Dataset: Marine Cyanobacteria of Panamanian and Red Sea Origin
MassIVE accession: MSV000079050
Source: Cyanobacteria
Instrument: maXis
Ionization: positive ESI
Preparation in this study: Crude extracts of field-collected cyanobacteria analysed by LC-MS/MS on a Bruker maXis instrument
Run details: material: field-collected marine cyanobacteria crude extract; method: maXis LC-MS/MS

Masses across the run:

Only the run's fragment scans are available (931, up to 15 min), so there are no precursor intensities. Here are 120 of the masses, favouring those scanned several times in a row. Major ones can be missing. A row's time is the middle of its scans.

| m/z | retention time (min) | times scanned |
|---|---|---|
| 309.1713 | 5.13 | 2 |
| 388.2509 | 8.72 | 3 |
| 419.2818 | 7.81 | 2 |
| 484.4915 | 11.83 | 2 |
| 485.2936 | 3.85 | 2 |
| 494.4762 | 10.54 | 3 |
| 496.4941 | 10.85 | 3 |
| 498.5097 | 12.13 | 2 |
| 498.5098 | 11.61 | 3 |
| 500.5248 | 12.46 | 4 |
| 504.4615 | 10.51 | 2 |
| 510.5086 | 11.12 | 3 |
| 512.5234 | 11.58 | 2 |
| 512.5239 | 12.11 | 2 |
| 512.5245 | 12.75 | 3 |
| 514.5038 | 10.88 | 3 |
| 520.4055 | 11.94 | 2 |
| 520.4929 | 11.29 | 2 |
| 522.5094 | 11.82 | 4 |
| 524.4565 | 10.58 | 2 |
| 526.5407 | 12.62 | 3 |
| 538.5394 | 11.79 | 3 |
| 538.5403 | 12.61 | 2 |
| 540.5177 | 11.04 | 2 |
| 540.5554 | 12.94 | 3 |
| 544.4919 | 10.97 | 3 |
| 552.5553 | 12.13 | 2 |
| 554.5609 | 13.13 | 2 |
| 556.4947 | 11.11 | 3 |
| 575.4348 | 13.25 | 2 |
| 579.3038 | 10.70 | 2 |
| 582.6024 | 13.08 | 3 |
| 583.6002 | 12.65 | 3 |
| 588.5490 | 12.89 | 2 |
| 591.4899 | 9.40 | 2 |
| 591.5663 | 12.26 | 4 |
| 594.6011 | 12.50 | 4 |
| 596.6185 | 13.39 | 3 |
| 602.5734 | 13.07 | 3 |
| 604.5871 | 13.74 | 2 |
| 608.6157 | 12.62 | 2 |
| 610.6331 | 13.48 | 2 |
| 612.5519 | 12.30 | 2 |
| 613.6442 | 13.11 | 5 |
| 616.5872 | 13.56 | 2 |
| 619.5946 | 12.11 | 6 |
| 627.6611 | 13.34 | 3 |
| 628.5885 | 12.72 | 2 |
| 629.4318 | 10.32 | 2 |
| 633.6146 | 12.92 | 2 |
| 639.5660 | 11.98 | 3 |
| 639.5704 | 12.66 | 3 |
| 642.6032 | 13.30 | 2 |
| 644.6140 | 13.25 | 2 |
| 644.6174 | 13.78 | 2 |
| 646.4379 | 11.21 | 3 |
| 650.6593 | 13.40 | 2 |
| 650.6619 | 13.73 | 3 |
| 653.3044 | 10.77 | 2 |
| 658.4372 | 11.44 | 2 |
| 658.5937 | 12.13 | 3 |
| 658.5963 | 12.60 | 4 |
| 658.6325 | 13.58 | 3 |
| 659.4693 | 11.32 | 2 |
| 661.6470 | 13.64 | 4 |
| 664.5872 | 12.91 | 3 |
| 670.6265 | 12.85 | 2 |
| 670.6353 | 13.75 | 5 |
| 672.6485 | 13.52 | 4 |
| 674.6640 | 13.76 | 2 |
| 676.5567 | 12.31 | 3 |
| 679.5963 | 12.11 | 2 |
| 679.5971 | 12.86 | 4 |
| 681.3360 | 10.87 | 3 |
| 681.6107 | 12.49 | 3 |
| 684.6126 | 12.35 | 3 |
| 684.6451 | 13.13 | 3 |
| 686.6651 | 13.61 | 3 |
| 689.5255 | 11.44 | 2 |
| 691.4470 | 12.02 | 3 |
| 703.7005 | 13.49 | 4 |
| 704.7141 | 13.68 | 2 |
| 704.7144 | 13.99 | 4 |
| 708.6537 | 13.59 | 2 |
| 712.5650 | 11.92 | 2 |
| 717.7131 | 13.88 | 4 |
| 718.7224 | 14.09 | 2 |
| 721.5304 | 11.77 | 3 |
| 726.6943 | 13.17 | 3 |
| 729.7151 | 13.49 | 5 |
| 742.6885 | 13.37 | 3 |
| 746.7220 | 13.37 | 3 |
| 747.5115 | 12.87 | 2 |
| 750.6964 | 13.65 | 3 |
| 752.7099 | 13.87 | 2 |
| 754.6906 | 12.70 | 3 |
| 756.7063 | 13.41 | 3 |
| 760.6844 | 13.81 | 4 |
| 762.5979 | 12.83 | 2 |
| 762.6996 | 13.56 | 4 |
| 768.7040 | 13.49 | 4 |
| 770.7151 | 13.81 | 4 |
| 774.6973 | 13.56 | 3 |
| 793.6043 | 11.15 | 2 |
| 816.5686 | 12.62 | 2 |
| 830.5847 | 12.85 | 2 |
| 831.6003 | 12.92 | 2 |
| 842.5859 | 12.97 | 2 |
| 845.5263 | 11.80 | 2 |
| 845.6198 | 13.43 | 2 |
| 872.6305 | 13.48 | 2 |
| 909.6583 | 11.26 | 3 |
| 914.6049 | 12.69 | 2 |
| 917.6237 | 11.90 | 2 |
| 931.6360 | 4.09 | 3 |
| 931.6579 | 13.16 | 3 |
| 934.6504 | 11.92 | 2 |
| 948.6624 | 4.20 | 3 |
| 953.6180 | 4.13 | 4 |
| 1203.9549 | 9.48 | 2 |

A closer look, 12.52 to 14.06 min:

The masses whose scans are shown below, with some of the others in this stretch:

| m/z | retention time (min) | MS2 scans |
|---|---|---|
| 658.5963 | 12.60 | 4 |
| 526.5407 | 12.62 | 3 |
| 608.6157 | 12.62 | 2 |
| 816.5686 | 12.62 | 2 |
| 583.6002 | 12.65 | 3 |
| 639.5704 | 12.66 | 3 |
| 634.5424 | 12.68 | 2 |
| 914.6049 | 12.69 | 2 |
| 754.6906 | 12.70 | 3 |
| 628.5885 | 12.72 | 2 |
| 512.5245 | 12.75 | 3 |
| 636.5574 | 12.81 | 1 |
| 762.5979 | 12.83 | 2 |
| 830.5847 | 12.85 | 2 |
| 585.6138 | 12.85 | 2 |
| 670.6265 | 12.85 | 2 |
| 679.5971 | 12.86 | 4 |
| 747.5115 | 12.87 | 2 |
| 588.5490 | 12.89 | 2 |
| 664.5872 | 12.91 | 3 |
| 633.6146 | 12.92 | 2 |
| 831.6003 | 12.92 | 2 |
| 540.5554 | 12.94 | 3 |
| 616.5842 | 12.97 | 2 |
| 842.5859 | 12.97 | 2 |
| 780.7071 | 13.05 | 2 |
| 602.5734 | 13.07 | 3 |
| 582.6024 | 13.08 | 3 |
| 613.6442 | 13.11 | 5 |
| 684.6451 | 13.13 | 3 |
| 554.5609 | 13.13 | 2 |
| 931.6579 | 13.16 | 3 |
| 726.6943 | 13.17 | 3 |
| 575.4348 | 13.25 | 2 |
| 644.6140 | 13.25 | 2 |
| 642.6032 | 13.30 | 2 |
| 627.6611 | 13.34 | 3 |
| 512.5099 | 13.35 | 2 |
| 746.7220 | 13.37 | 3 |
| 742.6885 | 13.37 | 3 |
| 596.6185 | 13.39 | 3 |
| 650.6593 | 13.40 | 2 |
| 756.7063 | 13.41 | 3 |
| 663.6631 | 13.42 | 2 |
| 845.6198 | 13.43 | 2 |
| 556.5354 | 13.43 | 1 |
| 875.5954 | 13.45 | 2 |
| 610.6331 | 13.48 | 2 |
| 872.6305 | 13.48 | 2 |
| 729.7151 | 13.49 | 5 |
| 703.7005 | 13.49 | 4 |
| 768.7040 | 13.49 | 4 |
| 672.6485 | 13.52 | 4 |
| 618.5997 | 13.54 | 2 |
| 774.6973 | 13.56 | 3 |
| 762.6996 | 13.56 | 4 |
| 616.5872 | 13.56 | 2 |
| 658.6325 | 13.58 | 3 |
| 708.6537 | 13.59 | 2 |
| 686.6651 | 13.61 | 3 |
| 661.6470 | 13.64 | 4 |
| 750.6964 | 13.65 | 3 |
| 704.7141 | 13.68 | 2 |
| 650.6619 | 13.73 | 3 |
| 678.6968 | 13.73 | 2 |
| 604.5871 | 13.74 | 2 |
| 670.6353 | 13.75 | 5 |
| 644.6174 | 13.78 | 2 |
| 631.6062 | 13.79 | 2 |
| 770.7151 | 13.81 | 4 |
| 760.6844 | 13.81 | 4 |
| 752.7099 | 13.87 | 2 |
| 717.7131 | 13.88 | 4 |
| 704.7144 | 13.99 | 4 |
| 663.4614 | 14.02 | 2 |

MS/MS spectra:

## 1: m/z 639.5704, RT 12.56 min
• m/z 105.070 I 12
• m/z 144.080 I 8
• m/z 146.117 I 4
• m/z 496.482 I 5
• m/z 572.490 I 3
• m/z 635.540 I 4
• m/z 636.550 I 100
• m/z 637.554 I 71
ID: Reads as inorganic or metal-containing ion. (p = 0.80)

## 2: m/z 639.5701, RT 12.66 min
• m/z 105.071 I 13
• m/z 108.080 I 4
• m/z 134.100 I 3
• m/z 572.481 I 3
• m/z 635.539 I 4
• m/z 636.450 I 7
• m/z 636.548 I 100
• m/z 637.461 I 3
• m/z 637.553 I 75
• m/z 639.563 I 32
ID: Reads as inorganic or metal-containing ion. (p = 0.80)

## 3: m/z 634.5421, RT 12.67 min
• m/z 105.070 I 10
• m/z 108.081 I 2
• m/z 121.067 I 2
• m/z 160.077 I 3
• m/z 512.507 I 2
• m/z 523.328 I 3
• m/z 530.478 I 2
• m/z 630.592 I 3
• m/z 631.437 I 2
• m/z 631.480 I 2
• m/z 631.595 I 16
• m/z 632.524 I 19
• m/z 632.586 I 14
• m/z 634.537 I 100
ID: Reads as inorganic or metal-containing ion. (p = 0.80)

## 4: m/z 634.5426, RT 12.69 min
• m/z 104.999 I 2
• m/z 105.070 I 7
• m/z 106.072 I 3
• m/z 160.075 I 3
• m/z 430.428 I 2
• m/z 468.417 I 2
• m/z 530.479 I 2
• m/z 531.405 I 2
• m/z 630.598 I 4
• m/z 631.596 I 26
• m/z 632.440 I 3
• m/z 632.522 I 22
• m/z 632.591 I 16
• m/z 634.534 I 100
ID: Reads as inorganic or metal-containing ion. (p = 0.80)

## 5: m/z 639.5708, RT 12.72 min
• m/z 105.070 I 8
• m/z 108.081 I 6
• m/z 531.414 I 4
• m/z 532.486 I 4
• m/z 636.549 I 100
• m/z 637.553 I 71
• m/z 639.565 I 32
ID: Reads as inorganic or metal-containing ion. (p = 0.80)

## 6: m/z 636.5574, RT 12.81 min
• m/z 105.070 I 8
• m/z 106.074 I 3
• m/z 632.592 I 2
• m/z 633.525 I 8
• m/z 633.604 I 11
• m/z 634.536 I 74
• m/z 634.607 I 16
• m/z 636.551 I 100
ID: Reads as inorganic or metal-containing ion. (p = 0.80)

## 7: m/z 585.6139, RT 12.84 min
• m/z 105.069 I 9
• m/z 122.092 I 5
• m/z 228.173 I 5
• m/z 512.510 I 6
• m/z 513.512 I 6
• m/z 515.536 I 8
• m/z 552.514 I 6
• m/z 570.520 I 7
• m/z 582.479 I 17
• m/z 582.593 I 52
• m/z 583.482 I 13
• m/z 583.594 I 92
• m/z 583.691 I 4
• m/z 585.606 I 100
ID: Reads as inorganic or metal-containing ion. (p = 0.80)

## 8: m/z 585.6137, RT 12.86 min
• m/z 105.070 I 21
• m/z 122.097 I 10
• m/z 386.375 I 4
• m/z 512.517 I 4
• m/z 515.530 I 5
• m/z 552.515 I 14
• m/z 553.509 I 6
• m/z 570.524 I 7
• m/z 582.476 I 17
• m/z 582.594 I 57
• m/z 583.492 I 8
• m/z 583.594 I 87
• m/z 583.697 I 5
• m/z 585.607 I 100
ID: Reads as inorganic or metal-containing ion. (p = 0.80)

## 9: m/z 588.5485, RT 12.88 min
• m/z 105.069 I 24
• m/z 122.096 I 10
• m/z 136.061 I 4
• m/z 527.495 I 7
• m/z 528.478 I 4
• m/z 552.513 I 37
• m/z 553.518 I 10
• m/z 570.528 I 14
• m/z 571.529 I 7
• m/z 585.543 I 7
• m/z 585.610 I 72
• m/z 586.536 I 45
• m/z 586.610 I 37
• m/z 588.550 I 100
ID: Reads as inorganic or metal-containing ion. (p = 0.80)

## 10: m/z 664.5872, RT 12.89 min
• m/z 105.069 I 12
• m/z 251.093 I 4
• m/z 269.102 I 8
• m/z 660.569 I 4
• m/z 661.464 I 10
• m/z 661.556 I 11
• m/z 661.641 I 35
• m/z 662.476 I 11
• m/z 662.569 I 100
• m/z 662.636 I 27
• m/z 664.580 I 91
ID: Reads as inorganic or metal-containing ion. (p = 0.80)

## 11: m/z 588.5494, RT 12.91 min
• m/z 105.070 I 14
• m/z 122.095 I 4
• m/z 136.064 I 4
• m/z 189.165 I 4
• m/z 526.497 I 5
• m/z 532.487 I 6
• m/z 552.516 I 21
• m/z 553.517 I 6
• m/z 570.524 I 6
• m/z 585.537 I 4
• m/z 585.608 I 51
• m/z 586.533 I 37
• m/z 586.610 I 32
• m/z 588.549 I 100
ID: Reads as inorganic or metal-containing ion. (p = 0.80)

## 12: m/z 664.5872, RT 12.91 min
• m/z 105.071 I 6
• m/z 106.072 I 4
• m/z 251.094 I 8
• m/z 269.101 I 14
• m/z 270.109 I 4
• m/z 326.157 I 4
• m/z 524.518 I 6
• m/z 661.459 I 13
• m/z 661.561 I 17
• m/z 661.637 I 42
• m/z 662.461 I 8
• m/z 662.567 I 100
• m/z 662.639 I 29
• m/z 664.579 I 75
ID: Reads as inorganic or metal-containing ion. (p = 0.80)

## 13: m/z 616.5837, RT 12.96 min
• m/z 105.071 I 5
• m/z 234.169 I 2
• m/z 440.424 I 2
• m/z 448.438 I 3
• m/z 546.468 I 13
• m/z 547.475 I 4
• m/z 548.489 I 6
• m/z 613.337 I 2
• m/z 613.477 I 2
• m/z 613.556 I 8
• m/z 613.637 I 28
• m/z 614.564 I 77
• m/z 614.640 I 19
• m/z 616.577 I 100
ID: Reads as inorganic or metal-containing ion. (p = 0.80)

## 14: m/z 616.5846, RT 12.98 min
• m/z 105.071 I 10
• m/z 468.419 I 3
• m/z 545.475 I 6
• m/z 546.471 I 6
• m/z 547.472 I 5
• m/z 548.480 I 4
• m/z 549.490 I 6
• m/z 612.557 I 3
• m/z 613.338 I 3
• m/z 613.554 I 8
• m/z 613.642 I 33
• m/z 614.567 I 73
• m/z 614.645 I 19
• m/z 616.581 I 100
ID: Reads as inorganic or metal-containing ion. (p = 0.80)

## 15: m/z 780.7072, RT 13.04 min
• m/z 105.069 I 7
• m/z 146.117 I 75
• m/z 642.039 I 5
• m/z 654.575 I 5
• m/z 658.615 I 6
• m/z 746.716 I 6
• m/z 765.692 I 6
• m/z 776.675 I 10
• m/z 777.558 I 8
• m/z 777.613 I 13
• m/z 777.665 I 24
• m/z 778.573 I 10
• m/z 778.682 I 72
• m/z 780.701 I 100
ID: Best ion formula, uncertain: C48H94NO6+.

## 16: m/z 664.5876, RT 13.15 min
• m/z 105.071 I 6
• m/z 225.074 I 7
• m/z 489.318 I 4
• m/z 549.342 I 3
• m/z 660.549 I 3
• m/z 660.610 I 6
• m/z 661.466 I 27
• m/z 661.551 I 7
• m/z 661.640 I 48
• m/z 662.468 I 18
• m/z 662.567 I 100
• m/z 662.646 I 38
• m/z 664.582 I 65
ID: Reads as inorganic or metal-containing ion. (p = 0.80)

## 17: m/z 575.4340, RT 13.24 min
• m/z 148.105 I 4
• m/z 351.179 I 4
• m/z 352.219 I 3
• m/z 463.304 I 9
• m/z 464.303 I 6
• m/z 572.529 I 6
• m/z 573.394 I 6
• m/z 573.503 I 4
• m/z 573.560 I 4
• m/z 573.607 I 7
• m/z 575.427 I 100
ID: Best ion formula, uncertain: C33H60NaO6+. A better scan would help confirm this.

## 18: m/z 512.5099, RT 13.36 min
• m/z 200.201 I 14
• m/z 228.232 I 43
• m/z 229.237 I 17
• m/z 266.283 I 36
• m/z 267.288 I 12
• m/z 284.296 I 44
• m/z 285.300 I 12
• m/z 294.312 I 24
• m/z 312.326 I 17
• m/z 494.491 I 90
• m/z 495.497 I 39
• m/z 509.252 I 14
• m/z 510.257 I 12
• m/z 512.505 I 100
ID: A weak lead: Cer 32:0;O2, C32H65NO3, [M+H]+. (p = 0.61).
Assigned peaks:
  200.201 = C12H26NO+
  228.232 = C14H30NO+
  266.283 = C18H36N+
  284.296 = C18H38NO+
  294.312 = C20H40N+
  312.326 = C20H42NO+
  494.491 = C32H64NO2+ loss of H2O
  512.505 = C32H66NO3+ (precursor)

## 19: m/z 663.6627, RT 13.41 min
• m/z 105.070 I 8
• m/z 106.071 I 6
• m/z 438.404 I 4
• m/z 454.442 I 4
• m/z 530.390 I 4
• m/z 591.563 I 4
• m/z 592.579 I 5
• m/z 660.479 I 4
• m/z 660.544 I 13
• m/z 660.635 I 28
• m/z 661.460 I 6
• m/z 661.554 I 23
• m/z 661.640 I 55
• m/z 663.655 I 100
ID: Reads as inorganic or metal-containing ion. (p = 0.80)

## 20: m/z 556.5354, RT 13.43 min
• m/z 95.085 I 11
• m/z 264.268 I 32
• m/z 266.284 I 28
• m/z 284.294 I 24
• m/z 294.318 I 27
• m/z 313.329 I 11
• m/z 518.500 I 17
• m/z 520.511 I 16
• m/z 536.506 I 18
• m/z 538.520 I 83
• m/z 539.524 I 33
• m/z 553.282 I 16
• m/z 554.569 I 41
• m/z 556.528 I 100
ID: A weak lead: Cer 34:0;O3, C34H69NO4, [M+H]+. (p = 0.59).
Assigned peaks:
  95.085 = C7H11+
  264.268 = C18H34N+
  266.284 = C18H36N+
  284.294 = C18H38NO+
  294.318 = C20H40N+
  520.511 = C34H66NO2+ loss of 2 H2O
  538.520 = C34H68NO3+ loss of H2O
  556.528 = C34H70NO4+ (precursor)

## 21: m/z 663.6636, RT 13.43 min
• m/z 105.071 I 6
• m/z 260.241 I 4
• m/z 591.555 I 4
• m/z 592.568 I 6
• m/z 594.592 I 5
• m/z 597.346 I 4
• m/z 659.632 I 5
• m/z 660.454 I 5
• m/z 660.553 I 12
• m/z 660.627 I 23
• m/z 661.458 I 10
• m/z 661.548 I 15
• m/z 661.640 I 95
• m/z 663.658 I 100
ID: Reads as inorganic or metal-containing ion. (p = 0.80)

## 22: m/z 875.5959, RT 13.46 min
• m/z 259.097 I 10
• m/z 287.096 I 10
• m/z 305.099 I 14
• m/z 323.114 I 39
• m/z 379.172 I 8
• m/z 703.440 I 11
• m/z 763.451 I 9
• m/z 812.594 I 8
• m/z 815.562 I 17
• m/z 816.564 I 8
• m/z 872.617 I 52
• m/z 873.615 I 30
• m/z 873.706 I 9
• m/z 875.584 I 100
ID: Best ion formula, uncertain: C48H84NaO12+. (p = 0.57).
Assigned peaks:
  287.096 = C9H19O10+
  703.440 = C38H64NaO10+
  815.562 = C46H80NaO10+ loss of C2H4O2
  875.584 = C48H84NaO12+ (precursor)

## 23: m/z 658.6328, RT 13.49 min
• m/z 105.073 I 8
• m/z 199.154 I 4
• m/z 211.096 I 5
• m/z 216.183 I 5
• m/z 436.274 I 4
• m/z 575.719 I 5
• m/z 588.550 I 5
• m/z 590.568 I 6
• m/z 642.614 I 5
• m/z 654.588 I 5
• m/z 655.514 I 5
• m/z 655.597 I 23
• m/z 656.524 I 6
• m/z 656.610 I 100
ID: Reads as inorganic or metal-containing ion. A better scan would help confirm this. (p = 0.78)

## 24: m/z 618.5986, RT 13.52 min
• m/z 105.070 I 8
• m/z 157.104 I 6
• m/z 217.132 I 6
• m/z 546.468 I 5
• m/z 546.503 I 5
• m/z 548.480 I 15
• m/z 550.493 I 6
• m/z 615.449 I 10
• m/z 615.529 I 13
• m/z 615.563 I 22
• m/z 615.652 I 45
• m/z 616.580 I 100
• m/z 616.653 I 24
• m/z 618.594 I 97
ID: Reads as inorganic or metal-containing ion. (p = 0.80)

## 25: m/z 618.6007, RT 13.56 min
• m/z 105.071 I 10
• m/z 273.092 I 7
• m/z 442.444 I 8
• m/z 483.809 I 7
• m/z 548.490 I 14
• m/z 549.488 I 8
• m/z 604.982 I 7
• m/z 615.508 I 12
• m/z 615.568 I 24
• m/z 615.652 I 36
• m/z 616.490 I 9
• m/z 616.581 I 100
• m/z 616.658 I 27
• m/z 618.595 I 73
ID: Reads as inorganic or metal-containing ion. (p = 0.80)

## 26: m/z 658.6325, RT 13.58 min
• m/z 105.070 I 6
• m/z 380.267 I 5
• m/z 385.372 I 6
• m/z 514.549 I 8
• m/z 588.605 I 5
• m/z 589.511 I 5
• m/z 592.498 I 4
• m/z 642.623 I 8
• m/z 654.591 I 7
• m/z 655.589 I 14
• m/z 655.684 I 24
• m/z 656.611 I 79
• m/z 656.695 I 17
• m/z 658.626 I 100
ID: Reads as inorganic or metal-containing ion. (p = 0.80)

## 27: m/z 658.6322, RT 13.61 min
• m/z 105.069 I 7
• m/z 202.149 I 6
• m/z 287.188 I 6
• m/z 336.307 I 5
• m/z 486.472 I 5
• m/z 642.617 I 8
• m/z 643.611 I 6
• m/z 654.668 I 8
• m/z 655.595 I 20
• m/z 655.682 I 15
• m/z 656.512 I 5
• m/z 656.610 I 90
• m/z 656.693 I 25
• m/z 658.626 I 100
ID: Reads as inorganic or metal-containing ion. (p = 0.80)

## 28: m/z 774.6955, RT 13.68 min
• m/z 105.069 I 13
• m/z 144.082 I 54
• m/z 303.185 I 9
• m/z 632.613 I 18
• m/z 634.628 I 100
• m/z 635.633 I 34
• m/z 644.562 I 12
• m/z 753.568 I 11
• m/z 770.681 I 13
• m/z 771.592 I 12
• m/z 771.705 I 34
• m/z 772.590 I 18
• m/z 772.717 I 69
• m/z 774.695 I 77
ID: Best ion formula, uncertain: C49H92NO5+. (p = 0.70).
Assigned peaks:
  105.069 = C8H9+
  644.562 = C41H74NO4+
  774.695 = C49H92NO5+ (precursor)

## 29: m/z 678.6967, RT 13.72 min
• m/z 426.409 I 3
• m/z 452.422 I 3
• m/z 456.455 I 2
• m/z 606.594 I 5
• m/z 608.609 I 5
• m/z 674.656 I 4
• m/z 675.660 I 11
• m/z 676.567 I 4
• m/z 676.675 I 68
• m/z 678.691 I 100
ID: Reads as inorganic or metal-containing ion. (p = 0.80)

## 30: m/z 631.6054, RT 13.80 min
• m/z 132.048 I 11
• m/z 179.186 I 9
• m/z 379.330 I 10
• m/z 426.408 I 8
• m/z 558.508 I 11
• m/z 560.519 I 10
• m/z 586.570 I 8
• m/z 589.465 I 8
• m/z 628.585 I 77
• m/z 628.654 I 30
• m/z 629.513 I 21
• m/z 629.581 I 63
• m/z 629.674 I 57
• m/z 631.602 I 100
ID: Reads as inorganic or metal-containing ion. (p = 0.80)

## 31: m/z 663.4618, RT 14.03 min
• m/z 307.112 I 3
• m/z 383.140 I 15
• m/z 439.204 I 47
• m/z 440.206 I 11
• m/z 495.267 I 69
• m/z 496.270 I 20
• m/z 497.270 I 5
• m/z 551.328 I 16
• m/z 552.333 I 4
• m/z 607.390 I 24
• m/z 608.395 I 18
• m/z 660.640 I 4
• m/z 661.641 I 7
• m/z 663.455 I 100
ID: [M+H]+ of C42H63O4P, probably Tris(2,4-di-tert-butylphenyl)phosphate, CC(C)(C)c1ccc(OP(=O)(Oc2ccc(C(C)(C)C)cc2C(C)(C)C)Oc2ccc(C(C)(C)C)cc2C(C)(C)C)c(C(C)(C)C)c1. (p = 0.83).
Assigned peaks:
  383.140 = C22H24O4P+
  439.204 = C26H32O4P+
  495.267 = C30H40O4P+
  551.328 = C34H48O4P+
  607.390 = C38H56O4P+ loss of C4H8
  663.455 = C42H64O4P+ (precursor)
Chance of each structure for C42H63O4P [M+H]+:
  0.83 Tris(2,4-di-tert-butylphenyl)phosphate, CC(C)(C)c1ccc(OP(=O)(Oc2ccc(C(C)(C)C)cc2C(C)(C)C)Oc2ccc(C(C)(C)C)cc2C(C)(C)C)c(C(C)(C)C)c1
  0.17 something else

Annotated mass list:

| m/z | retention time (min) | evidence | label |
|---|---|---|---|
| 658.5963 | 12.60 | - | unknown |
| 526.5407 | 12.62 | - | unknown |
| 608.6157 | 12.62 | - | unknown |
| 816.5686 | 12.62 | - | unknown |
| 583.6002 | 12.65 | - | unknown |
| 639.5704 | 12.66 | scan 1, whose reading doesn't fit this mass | unknown |
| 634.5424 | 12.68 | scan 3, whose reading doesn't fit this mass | unknown |
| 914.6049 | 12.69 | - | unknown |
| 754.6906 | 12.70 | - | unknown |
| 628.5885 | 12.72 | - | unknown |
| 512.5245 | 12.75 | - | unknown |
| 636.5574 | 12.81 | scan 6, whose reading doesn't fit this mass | unknown |
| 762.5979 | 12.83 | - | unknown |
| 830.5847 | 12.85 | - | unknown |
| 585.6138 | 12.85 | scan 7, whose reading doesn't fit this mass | unknown |
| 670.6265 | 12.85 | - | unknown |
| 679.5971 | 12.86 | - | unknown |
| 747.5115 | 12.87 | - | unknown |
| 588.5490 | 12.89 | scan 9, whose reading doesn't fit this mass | unknown |
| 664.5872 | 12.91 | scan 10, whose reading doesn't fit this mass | unknown |
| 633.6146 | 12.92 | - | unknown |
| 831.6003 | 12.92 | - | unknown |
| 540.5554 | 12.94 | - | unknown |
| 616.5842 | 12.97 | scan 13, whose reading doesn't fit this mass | unknown |
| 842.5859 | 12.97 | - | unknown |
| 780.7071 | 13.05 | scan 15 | tentatively C48H94NO6+ |
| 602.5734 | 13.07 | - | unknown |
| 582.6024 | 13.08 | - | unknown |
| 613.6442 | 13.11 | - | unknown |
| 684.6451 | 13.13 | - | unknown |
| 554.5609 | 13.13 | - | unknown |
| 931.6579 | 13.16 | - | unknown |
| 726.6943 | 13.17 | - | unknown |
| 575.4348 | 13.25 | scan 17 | tentatively C33H60NaO6+ |
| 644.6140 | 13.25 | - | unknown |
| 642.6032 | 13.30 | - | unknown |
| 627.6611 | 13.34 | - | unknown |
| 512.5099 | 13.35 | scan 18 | tentatively Cer 32:0;O2, C32H65NO3 [M+H]+ |
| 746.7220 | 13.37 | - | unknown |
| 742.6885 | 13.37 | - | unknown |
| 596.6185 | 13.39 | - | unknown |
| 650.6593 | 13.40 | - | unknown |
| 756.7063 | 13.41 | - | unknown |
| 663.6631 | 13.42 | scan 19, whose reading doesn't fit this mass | unknown |
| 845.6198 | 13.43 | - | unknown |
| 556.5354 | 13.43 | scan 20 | tentatively Cer 34:0;O3, C34H69NO4 [M+H]+ |
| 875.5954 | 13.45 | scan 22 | tentatively C48H84NaO12+ |
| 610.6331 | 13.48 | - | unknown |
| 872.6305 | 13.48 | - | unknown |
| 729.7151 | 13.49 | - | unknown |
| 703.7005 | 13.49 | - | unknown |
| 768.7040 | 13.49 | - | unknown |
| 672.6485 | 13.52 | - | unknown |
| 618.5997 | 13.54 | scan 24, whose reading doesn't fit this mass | unknown |
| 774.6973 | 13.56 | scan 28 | tentatively C49H92NO5+ |
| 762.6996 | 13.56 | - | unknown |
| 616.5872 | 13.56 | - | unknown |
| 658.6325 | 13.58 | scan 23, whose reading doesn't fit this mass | unknown |
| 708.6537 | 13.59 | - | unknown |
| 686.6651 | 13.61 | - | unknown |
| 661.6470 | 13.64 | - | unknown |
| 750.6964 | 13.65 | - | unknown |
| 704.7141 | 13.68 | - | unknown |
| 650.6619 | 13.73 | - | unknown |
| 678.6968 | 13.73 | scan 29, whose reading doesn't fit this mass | unknown |
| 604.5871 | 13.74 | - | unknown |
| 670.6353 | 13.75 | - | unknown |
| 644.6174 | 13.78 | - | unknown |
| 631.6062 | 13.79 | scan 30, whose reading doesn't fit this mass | unknown |
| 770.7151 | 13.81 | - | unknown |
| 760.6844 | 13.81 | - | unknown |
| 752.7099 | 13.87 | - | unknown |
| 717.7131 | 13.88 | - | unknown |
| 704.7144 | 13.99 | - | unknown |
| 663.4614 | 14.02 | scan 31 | likely Tris(2,4-di-tert-butylphenyl)phosphate, C42H63O4P [M+H]+, usually a lab contaminant |